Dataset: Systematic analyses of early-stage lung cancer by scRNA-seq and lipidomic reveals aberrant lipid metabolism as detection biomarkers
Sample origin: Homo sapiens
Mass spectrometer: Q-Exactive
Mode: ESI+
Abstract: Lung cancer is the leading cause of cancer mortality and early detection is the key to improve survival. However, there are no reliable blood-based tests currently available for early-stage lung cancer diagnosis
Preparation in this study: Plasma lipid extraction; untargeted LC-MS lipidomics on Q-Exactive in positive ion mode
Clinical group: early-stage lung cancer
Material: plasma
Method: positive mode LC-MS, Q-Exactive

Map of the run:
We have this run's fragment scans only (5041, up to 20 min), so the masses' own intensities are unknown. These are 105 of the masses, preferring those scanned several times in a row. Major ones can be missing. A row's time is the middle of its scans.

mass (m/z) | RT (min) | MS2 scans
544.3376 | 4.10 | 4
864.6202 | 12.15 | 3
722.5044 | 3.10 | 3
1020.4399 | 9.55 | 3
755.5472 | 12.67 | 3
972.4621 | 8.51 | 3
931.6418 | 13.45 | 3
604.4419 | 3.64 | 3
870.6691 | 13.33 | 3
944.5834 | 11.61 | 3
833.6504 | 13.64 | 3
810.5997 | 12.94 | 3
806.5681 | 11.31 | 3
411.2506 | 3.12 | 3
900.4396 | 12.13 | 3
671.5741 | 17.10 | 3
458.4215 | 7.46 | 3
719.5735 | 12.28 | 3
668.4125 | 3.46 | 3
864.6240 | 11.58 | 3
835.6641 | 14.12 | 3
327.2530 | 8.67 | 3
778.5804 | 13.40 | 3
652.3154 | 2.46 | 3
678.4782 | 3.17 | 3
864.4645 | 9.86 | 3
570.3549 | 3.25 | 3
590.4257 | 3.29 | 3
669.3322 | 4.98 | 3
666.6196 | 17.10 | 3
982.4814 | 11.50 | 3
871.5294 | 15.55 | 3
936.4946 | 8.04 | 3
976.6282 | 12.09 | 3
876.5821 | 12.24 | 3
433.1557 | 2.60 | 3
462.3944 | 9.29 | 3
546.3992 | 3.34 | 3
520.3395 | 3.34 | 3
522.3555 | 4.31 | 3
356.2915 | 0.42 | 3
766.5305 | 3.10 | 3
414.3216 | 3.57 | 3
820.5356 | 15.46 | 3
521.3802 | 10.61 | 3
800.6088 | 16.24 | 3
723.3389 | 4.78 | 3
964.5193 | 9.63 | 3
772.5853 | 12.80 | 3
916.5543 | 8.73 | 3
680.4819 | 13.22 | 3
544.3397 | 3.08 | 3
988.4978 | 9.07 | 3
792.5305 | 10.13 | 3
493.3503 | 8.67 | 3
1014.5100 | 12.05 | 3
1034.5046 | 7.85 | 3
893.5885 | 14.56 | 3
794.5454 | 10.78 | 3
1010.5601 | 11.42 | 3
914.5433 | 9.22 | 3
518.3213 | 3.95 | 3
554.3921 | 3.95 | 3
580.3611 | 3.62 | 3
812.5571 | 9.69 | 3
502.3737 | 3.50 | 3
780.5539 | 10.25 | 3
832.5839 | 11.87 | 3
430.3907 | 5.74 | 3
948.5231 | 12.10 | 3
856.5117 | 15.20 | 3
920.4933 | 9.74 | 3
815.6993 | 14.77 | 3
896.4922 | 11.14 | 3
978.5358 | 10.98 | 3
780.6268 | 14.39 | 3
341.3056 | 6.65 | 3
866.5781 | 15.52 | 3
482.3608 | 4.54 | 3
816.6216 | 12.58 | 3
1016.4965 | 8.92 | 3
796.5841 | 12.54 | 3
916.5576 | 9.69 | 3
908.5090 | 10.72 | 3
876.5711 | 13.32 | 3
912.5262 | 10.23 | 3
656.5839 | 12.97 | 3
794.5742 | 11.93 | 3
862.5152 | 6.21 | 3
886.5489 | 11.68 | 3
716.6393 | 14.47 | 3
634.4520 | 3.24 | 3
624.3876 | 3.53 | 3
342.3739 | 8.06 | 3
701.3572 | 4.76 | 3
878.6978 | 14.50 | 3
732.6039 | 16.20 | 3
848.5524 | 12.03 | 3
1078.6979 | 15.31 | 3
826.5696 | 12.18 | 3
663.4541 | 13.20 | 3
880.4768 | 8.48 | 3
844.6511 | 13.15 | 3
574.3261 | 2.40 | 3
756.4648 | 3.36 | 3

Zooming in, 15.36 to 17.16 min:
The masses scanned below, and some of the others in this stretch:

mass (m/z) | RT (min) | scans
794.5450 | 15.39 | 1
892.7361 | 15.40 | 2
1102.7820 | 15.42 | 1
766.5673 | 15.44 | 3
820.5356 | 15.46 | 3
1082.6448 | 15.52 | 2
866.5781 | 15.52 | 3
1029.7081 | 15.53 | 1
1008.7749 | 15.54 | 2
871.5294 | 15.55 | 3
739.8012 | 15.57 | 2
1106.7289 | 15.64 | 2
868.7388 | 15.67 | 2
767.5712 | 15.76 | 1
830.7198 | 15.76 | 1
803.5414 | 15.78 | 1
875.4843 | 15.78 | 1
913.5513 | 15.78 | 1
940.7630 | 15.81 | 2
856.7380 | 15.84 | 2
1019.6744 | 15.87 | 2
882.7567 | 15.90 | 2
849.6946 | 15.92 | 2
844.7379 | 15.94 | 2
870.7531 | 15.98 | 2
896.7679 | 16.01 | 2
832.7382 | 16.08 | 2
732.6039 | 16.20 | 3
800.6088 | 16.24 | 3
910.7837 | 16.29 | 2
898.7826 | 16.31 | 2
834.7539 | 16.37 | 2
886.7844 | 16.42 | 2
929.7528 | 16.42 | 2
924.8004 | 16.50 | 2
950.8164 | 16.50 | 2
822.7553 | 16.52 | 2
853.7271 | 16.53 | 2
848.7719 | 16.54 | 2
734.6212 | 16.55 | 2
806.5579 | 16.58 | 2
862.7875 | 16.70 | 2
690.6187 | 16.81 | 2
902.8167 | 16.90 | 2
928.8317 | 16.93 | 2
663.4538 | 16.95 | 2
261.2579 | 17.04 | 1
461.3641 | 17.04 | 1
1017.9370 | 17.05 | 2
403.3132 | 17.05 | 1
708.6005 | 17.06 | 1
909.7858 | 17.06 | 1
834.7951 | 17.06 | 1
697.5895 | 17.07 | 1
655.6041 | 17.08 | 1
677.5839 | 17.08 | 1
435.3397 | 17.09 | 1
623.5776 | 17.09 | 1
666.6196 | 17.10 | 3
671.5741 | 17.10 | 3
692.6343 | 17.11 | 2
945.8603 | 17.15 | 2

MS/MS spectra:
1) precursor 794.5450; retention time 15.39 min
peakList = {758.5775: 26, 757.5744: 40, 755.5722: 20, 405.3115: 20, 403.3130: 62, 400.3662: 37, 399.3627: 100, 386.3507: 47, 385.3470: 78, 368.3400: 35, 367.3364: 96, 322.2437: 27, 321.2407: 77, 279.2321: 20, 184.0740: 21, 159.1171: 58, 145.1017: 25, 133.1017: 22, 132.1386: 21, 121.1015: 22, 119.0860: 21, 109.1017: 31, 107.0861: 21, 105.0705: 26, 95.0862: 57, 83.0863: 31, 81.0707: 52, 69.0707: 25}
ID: By mass alone: 159.1171 C12H15+, 145.1017 C11H13+, 133.1017 C10H13+, 132.1386 C7H18NO+, 121.1015 C9H13+, 119.0860 C9H11+, 109.1017 C8H13+, 107.0861 C8H11+, 105.0705 C8H9+, 95.0862 C7H11+, 83.0863 C6H11+, 81.0707 C6H9+, 69.0707 C5H9+. No formula scored well. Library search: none.

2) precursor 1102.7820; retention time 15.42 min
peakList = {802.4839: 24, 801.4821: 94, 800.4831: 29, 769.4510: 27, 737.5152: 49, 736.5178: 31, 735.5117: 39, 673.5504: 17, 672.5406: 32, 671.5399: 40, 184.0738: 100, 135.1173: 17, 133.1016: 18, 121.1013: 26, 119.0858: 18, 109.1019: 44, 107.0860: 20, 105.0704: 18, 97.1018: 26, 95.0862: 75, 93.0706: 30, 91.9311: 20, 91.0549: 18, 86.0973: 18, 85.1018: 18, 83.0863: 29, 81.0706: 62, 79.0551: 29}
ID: By mass alone: 135.1173 C10H15+, 133.1016 C10H13+, 121.1013 C9H13+, 119.0858 C9H11+, 109.1019 C8H13+, 107.0860 C8H11+, 105.0704 C8H9+, 97.1018 C7H13+, 95.0862 C7H11+, 93.0706 C7H9+, 91.0549 C7H7+, 86.0973 C5H12N+, 85.1018 C6H13+, 83.0863 C6H11+, 81.0706 C6H9+, 79.0551 C6H7+. No formula scored well. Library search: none.

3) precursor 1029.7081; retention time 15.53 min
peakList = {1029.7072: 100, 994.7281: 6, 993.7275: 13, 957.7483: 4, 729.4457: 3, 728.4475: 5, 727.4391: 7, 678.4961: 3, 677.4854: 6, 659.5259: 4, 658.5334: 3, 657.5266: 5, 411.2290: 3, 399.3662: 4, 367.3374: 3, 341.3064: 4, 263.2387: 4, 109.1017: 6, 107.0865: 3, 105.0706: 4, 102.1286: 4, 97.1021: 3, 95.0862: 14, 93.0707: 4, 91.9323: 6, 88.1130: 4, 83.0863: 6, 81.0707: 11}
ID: By mass alone: 109.1017 C8H13+, 107.0865 C8H11+, 105.0706 C8H9+, 102.1286 C6H16N+, 97.1021 C7H13+, 95.0862 C7H11+, 93.0707 C7H9+, 88.1130 C5H14N+, 83.0863 C6H11+, 81.0707 C6H9+. No formula scored well. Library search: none.

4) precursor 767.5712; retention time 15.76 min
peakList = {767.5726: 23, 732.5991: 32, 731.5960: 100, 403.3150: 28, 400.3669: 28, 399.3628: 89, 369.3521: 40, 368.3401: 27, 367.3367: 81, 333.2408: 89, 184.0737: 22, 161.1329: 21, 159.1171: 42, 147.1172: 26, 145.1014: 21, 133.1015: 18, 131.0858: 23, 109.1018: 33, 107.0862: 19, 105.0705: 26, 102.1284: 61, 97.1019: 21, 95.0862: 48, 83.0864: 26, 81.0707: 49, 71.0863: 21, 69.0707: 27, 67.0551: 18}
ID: Losses from the precursor: HCl to 731.5960. By mass alone: 161.1329 C12H17+, 159.1171 C12H15+, 147.1172 C11H15+, 145.1014 C11H13+, 133.1015 C10H13+, 131.0858 C10H11+, 109.1018 C8H13+, 107.0862 C8H11+, 105.0705 C8H9+, 102.1284 C6H16N+, 97.1019 C7H13+, 95.0862 C7H11+, 83.0864 C6H11+, 81.0707 C6H9+, 71.0863 C5H11+, 69.0707 C5H9+, 67.0551 C5H7+. No formula scored well. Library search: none.

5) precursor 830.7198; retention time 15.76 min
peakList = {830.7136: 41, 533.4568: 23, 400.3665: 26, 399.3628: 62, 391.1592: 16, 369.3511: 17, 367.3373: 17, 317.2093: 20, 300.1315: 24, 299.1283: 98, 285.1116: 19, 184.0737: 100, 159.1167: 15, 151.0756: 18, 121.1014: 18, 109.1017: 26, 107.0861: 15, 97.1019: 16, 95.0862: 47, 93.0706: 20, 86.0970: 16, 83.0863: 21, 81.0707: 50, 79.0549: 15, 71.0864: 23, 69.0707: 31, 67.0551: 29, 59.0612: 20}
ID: By mass alone: 121.1014 C9H13+, 109.1017 C8H13+, 107.0861 C8H11+, 97.1019 C7H13+, 95.0862 C7H11+, 93.0706 C7H9+, 86.0970 C5H12N+, 83.0863 C6H11+, 81.0707 C6H9+, 79.0549 C6H7+, 71.0864 C5H11+, 69.0707 C5H9+, 67.0551 C5H7+, 59.0612 C2H7N2+. No formula scored well. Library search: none.

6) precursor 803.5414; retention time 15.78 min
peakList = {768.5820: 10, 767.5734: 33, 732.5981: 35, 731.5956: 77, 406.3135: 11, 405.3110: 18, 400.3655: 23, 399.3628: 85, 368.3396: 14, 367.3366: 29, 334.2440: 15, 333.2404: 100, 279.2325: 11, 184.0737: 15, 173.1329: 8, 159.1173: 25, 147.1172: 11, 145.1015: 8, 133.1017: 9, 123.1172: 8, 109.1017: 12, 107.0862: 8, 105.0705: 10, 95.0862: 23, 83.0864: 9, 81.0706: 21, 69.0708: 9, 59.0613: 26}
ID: By mass alone: 173.1329 C13H17+, 159.1173 C12H15+, 147.1172 C11H15+, 145.1015 C11H13+, 133.1017 C10H13+, 123.1172 C9H15+, 109.1017 C8H13+, 107.0862 C8H11+, 105.0705 C8H9+, 95.0862 C7H11+, 83.0864 C6H11+, 81.0706 C6H9+, 69.0708 C5H9+, 59.0613 C2H7N2+. No formula scored well. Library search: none.

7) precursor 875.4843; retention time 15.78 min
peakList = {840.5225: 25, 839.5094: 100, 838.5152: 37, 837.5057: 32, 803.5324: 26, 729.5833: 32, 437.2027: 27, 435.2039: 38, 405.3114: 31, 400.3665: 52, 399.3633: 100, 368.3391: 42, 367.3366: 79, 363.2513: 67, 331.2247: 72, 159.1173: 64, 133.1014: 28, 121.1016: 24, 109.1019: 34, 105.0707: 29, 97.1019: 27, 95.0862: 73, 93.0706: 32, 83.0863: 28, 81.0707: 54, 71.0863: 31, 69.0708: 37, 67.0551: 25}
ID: Losses from the precursor: HCl to 839.5094. By mass alone: 159.1173 C12H15+, 133.1014 C10H13+, 121.1016 C9H13+, 109.1019 C8H13+, 105.0707 C8H9+, 97.1019 C7H13+, 95.0862 C7H11+, 93.0706 C7H9+, 83.0863 C6H11+, 81.0707 C6H9+, 71.0863 C5H11+, 69.0708 C5H9+, 67.0551 C5H7+. No formula scored well. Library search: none.

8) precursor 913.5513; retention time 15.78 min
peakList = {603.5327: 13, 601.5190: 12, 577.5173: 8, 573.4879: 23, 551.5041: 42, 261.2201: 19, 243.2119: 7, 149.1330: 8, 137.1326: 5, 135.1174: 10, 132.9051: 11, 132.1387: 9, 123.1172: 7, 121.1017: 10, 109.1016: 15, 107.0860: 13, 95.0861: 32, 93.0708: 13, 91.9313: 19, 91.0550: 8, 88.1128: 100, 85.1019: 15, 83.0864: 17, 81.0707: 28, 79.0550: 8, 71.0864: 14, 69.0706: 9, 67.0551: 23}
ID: By mass alone: 149.1330 C11H17+, 135.1174 C10H15+, 132.1387 C7H18NO+, 123.1172 C9H15+, 121.1017 C9H13+, 109.1016 C8H13+, 107.0860 C8H11+, 95.0861 C7H11+, 93.0708 C7H9+, 91.0550 C7H7+, 88.1128 C5H14N+, 85.1019 C6H13+, 83.0864 C6H11+, 81.0707 C6H9+, 79.0550 C6H7+, 71.0864 C5H11+, 69.0706 C5H9+, 67.0551 C5H7+. No formula scored well. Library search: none.

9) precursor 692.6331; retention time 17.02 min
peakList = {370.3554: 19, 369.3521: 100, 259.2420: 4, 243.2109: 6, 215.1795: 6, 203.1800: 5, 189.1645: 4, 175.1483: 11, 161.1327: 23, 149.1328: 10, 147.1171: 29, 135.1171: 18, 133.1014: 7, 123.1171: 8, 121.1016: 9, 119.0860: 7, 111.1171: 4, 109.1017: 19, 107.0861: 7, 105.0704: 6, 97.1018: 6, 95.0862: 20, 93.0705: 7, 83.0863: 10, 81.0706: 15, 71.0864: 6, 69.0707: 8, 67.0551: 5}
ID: Fragments are those of a cholesteryl ester. Mass fits CE 20:3, C47H78O2, as [M+NH4]+. The chain is known only by its carbons and double bonds.
Peak formulas, by exact mass:
67.0551: C5H7+
69.0707: C5H9+
71.0864: C5H11+
81.0706: C6H9+
83.0863: C6H11+
93.0705: C7H9+
95.0862: C7H11+
97.1018: C7H13+
105.0704: C8H9+
107.0861: C8H11+
109.1017: C8H13+
111.1171: C8H15+
119.0860: C9H11+
121.1016: C9H13+
123.1171: C9H15+
133.1014: C10H13+
135.1171: C10H15+
147.1171: C11H15+
149.1328: C11H17+
161.1327: C12H17+
175.1483: C13H19+
189.1645: C14H21+
203.1800: C15H23+
215.1795: C16H23+
243.2109: C18H27+
369.3521: C27H45+

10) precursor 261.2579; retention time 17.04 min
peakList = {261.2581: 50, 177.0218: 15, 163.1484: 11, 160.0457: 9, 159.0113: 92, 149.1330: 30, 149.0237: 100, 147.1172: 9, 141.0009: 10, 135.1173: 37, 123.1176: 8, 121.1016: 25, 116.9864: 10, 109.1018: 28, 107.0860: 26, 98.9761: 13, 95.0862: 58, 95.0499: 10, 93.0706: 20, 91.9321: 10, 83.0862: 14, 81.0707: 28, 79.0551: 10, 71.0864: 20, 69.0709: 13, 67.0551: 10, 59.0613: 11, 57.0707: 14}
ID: Tentative composition C19H33+.
Peak formulas, by exact mass:
57.0707: C4H9+
67.0551: C5H7+
69.0709: C5H9+
71.0864: C5H11+
79.0551: C6H7+
81.0707: C6H9+
83.0862: C6H11+
93.0706: C7H9+
95.0862: C7H11+
107.0860: C8H11+
109.1018: C8H13+
121.1016: C9H13+
123.1176: C9H15+
135.1173: C10H15+
147.1172: C11H15+
149.1330: C11H17+
163.1484: C12H19+
261.2581: C19H33+ (precursor)

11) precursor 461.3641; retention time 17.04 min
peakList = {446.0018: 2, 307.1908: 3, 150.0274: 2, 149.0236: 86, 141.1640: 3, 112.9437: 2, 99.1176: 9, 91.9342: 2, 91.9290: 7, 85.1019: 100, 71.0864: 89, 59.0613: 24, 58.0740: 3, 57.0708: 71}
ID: [M+H]+ of C29H48O4; a weak lead is CC(C)CCCCCCCCOC(=O)c1ccccc1C(=O)OCCCCCCCC(C)C or something close to it. Class: Benzene and substituted derivatives.
Peak formulas, by exact mass:
57.0708: C4H9+
71.0864: C5H11+
85.1019: C6H13+
99.1176: C7H15+
149.0236: C8H5O3+
Structure candidates for C29H48O4 [M+H]+, most likely first:
CC(C)CCCCCCCCOC(=O)c1ccccc1C(=O)OCCCCCCCC(C)C 0.08
1-O-decyl 2-O-undecyl benzene-1,2-dicarboxylate, CCCCCCCCCCCOC(=O)c1ccccc1C(=O)OCCCCCCCCCC 0.08
CC(C)CCCCCCCCCCOC(=O)c1ccccc1C(=O)OCCCCCC(C)C 0.05
1-O-decyl 2-O-(9-methyldecyl) benzene-1,2-dicarboxylate, CCCCCCCCCCOC(=O)c1ccccc1C(=O)OCCCCCCCCC(C)C 0.04
2-O-(8-methylnonyl) 1-O-undecyl benzene-1,2-dicarboxylate, CCCCCCCCCCCOC(=O)c1ccccc1C(=O)OCCCCCCCC(C)C 0.03
something else 0.72

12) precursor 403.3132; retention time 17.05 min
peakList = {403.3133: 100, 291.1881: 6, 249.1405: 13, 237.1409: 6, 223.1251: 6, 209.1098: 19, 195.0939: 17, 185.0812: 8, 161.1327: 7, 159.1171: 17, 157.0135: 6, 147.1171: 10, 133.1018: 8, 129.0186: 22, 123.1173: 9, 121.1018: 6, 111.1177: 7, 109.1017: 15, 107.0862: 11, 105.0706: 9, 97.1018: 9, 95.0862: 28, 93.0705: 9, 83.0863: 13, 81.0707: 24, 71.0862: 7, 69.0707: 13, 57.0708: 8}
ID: By mass alone: 161.1327 C12H17+, 159.1171 C12H15+, 147.1171 C11H15+, 133.1018 C10H13+, 123.1173 C9H15+, 121.1018 C9H13+, 111.1177 C8H15+, 109.1017 C8H13+, 107.0862 C8H11+, 105.0706 C8H9+, 97.1018 C7H13+, 95.0862 C7H11+, 93.0705 C7H9+, 83.0863 C6H11+, 81.0707 C6H9+, 71.0862 C5H11+, 69.0707 C5H9+, 57.0708 C4H9+. No formula scored well. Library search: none.

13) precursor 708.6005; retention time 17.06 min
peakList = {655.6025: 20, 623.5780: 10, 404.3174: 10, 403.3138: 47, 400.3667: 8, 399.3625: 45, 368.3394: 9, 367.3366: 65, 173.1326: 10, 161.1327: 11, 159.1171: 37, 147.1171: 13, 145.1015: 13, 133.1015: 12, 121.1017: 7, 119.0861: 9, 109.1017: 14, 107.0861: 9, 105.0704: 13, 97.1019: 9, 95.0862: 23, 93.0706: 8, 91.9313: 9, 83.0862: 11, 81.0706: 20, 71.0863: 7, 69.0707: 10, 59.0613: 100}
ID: Tentative composition C44H83ClNO3+.
Peak formulas, by exact mass:
69.0707: C5H9+
71.0863: C5H11+
81.0706: C6H9+
83.0862: C6H11+
93.0706: C7H9+
95.0862: C7H11+
97.1019: C7H13+
105.0704: C8H9+
107.0861: C8H11+
109.1017: C8H13+
119.0861: C9H11+
121.1017: C9H13+
133.1015: C10H13+
145.1015: C11H13+
147.1171: C11H15+
159.1171: C12H15+
161.1327: C12H17+
173.1326: C13H17+
367.3366: C27H43+

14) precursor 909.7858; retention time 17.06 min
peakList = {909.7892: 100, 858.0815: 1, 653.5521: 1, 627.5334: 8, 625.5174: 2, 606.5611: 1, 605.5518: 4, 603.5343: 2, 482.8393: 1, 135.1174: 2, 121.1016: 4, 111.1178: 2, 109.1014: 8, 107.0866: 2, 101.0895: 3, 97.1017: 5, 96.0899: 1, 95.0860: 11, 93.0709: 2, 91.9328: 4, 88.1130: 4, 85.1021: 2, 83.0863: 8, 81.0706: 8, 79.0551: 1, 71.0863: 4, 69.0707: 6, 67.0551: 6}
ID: Likely formula C57H106O6 ([M+Na]+, ion C57H106NaO6+). This scan alone may not settle the call.
Peak formulas, by exact mass:
67.0551: C5H7+
69.0707: C5H9+
71.0863: C5H11+
79.0551: C6H7+
81.0706: C6H9+
83.0863: C6H11+
85.1021: C6H13+
93.0709: C7H9+
95.0860: C7H11+
97.1017: C7H13+
107.0866: C8H11+
109.1014: C8H13+
111.1178: C8H15+
121.1016: C9H13+
135.1174: C10H15+
625.5174: C39H70NaO4+
653.5521: C41H74NaO4+
909.7892: C57H106NaO6+ (precursor)

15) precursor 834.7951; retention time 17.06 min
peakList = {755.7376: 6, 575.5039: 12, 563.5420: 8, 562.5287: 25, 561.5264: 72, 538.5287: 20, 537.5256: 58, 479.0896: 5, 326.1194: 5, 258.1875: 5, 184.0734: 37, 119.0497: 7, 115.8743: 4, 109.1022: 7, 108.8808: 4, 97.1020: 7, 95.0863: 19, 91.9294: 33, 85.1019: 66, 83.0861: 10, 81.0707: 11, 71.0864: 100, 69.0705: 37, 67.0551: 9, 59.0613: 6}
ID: By mass alone: 109.1022 C8H13+, 97.1020 C7H13+, 95.0863 C7H11+, 85.1019 C6H13+, 83.0861 C6H11+, 81.0707 C6H9+, 71.0864 C5H11+, 69.0705 C5H9+, 67.0551 C5H7+, 59.0613 C2H7N2+. No formula scored well. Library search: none. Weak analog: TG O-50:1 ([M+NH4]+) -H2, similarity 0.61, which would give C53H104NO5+.

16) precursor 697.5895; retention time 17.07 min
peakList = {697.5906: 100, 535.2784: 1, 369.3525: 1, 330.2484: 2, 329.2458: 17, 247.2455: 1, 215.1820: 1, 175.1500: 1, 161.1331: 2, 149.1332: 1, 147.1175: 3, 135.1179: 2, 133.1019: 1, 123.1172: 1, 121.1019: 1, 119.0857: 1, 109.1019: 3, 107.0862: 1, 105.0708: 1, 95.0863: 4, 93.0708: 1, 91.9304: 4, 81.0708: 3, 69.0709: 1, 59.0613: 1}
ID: Appears at about the same time as scan 9, and the two masses fit one molecule, C47H78O2, as [M+NH4]+ there and [M+Na]+ here. Tentatively the lipid CE 20:3 (C47H78O2, [M+Na]+).
Peak formulas, by exact mass:
69.0709: C5H9+
81.0708: C6H9+
93.0708: C7H9+
95.0863: C7H11+
107.0862: C8H11+
109.1019: C8H13+
121.1019: C9H13+
123.1172: C9H15+
135.1179: C10H15+
147.1175: C11H15+
149.1332: C11H17+
161.1331: C12H17+
175.1500: C13H19+
329.2458: C20H34NaO2+
697.5906: C47H78NaO2+ (precursor)

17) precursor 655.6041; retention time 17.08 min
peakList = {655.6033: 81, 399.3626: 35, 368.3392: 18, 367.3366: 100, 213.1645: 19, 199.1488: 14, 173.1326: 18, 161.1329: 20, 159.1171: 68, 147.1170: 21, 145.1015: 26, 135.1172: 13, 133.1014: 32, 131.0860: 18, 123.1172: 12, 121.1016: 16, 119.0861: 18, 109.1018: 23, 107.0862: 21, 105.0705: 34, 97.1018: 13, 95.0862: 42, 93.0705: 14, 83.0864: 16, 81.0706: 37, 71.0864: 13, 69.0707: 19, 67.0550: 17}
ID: Likely formula C44H78O3 ([M+H]+, ion C44H79O3+).
Peak formulas, by exact mass:
67.0550: C5H7+
69.0707: C5H9+
71.0864: C5H11+
81.0706: C6H9+
83.0864: C6H11+
93.0705: C7H9+
95.0862: C7H11+
97.1018: C7H13+
105.0705: C8H9+
107.0862: C8H11+
109.1018: C8H13+
119.0861: C9H11+
121.1016: C9H13+
123.1172: C9H15+
131.0860: C10H11+
133.1014: C10H13+
135.1172: C10H15+
145.1015: C11H13+
147.1170: C11H15+
159.1171: C12H15+
161.1329: C12H17+
173.1326: C13H17+
199.1488: C15H19+
213.1645: C16H21+
367.3366: C27H43+
399.3626: C28H47O+
655.6033: C44H79O3+ (precursor)

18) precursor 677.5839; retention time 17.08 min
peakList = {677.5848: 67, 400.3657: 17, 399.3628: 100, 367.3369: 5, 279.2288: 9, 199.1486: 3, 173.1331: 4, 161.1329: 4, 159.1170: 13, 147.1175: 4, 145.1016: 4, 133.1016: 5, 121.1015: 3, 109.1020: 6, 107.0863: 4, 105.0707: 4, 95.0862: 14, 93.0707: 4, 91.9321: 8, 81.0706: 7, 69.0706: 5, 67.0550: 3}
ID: Appears at about the same time as scan 17, and together they fit one molecule, C44H78O3, as [M+H]+ there and [M+Na]+ here. So this ion is probably C44H78NaO3+.
Peak formulas, by exact mass:
69.0706: C5H9+
81.0706: C6H9+
95.0862: C7H11+
105.0707: C8H9+
109.1020: C8H13+
133.1016: C10H13+
145.1016: C11H13+
159.1170: C12H15+
173.1331: C13H17+
677.5848: C44H78NaO3+ (precursor)

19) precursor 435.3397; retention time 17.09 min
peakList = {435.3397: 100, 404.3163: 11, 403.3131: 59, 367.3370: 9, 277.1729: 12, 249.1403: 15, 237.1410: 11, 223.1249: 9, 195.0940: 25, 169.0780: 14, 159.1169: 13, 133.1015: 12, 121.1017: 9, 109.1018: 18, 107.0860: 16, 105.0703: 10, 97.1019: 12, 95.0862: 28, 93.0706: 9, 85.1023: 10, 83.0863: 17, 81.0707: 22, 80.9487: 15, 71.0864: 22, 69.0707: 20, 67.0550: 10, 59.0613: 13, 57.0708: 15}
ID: Losses from the precursor: CH4O to 403.3131. By mass alone: 133.1015 C10H13+, 121.1017 C9H13+, 109.1018 C8H13+, 107.0860 C8H11+, 105.0703 C8H9+, 97.1019 C7H13+, 95.0862 C7H11+, 93.0706 C7H9+, 85.1023 C6H13+, 83.0863 C6H11+, 81.0707 C6H9+, 71.0864 C5H11+, 69.0707 C5H9+, 67.0550 C5H7+, 59.0613 C2H7N2+, 57.0708 C4H9+. No formula scored well. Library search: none.

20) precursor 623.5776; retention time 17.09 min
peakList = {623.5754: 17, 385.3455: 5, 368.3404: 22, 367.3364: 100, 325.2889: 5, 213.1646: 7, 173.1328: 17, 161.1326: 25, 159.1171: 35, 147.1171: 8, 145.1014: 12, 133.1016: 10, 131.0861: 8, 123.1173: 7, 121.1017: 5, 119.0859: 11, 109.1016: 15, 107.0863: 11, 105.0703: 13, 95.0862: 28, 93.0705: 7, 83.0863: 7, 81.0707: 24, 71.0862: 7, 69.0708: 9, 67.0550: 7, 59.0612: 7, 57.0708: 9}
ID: Tentative composition C43H75O2+. Class: Steroids and steroid derivatives.
Peak formulas, by exact mass:
57.0708: C4H9+
67.0550: C5H7+
69.0708: C5H9+
71.0862: C5H11+
81.0707: C6H9+
83.0863: C6H11+
93.0705: C7H9+
95.0862: C7H11+
105.0703: C8H9+
107.0863: C8H11+
109.1016: C8H13+
119.0859: C9H11+
121.1017: C9H13+
123.1173: C9H15+
131.0861: C10H11+
133.1016: C10H13+
145.1014: C11H13+
147.1171: C11H15+
159.1171: C12H15+
161.1326: C12H17+
173.1328: C13H17+
213.1646: C16H21+
325.2889: C24H37+
367.3364: C27H43+
623.5754: C43H75O2+ (precursor)
Structure candidates, most likely first:
CCCCCCCCCCCCCCCC(=O)OC1CCC2(C)C(=CC=C3C2CCC2(C)C3CCC2C(C)CCCC(C)C)C1 as [M+H]+ 0.17
CCCCCCCCCCCCCCCC(=O)OC1CCC2(C)C3CCC4(C)C(C(C)CCCC(C)C)CCC4C3CC3OC32C1 as [M+H-H2O]+ 0.04
something else 0.79

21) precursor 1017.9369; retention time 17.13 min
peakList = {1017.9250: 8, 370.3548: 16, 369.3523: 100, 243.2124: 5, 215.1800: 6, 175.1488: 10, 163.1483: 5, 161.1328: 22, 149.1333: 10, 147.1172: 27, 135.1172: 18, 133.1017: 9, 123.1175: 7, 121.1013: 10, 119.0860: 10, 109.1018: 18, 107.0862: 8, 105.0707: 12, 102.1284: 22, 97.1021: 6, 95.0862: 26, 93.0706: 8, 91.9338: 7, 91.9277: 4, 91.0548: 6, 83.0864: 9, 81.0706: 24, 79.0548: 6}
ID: By mass alone: 161.1328 C12H17+, 149.1333 C11H17+, 147.1172 C11H15+, 135.1172 C10H15+, 133.1017 C10H13+, 123.1175 C9H15+, 121.1013 C9H13+, 119.0860 C9H11+, 109.1018 C8H13+, 107.0862 C8H11+, 105.0707 C8H9+, 102.1284 C6H16N+, 97.1021 C7H13+, 95.0862 C7H11+, 93.0706 C7H9+, 91.0548 C7H7+, 83.0864 C6H11+, 81.0706 C6H9+, 79.0548 C6H7+. No formula scored well. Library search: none.

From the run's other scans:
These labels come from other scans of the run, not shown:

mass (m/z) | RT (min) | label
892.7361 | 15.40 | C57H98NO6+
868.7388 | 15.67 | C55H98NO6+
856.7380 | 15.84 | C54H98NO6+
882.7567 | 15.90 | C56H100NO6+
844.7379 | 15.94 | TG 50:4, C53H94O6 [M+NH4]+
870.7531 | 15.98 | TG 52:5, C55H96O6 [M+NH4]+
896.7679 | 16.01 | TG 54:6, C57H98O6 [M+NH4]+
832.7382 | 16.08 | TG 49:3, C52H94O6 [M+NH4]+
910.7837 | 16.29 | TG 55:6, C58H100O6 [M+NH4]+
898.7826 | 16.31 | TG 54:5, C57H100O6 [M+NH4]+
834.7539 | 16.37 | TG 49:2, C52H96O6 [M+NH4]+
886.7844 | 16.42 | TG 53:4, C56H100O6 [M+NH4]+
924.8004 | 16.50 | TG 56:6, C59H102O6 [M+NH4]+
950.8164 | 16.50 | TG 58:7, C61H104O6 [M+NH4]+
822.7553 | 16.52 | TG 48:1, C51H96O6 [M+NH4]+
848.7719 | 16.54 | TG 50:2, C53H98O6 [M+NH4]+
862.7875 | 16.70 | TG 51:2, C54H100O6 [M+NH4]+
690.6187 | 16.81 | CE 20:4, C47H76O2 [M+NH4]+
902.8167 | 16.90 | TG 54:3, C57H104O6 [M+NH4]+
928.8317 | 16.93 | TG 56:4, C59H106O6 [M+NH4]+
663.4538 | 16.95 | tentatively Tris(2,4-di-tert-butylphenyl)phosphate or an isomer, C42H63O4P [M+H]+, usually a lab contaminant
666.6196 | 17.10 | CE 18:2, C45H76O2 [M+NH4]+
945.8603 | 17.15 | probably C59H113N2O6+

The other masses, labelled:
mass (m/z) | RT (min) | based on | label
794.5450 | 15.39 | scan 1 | no label
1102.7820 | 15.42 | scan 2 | no label
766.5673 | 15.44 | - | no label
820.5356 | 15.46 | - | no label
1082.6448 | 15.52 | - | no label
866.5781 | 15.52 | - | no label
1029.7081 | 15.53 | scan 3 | no label
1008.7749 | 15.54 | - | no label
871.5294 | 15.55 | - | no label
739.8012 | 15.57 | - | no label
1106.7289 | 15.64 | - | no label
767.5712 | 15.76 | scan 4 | no label
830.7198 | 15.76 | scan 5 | no label
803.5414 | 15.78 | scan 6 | no label
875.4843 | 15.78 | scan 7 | no label
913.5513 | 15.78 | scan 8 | no label
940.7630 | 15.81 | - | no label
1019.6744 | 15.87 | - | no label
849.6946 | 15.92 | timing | probably [M+Na]+ of the molecule that gives 844.7379 (TG 50:4)
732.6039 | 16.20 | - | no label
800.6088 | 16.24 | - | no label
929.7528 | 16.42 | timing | probably [M+Na]+ of the molecule that gives 924.8004 (TG 56:6)
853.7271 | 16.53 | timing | probably [M+Na]+ of the molecule that gives 848.7719 (TG 50:2)
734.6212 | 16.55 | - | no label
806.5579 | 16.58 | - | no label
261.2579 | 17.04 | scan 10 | tentatively C19H33+
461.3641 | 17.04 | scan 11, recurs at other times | tentatively CC(C)CCCCCCCCOC(=O)c1ccccc1C(=O)OCCCCCCCC(C)C or an isomer, C29H48O4 [M+H]+, usually a lab contaminant (perhaps background, or a peak's tail)
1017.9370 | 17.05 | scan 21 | no label
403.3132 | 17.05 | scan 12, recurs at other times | no label (perhaps background, or a peak's tail)
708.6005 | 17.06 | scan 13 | tentatively C44H83ClNO3+
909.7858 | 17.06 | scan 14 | probably C57H106O6 [M+Na]+
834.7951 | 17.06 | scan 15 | no label
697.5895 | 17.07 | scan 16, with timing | probably [M+Na]+ of the molecule that gives 692.6343 (CE 20:3)
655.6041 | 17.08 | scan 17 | probably C44H78O3 [M+H]+
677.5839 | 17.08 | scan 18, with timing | probably [M+Na]+ of the molecule that gives 655.6041 (C44H78O3)
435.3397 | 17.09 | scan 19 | no label
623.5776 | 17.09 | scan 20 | tentatively C43H75O2+
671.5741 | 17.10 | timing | probably [M+Na]+ of the molecule that gives 666.6196 (CE 18:2)
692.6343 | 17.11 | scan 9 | CE 20:3, C47H78O2 [M+NH4]+

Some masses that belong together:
- At 15.94 min, 2 masses probably come from one molecule, TG 50:4 (C53H94O6): 844.7379 [M+NH4]+ and 849.6946 [M+Na]+.
- At 16.50 min, 2 masses probably come from one molecule, TG 56:6 (C59H102O6): 924.8004 [M+NH4]+ and 929.7528 [M+Na]+.
- At 16.54 min, 2 masses probably come from one molecule, TG 50:2 (C53H98O6): 848.7719 [M+NH4]+ and 853.7271 [M+Na]+.
- At 17.08 min, 2 masses probably come from one molecule, C44H78O3: 655.6041 [M+H]+ and 677.5839 [M+Na]+.
- At 17.10 min, 2 masses probably come from one molecule, CE 18:2 (C45H76O2): 666.6196 [M+NH4]+ and 671.5741 [M+Na]+.
- At 17.11 min, 2 masses probably come from one molecule, CE 20:3 (C47H78O2): 692.6343 [M+NH4]+ and 697.5895 [M+Na]+.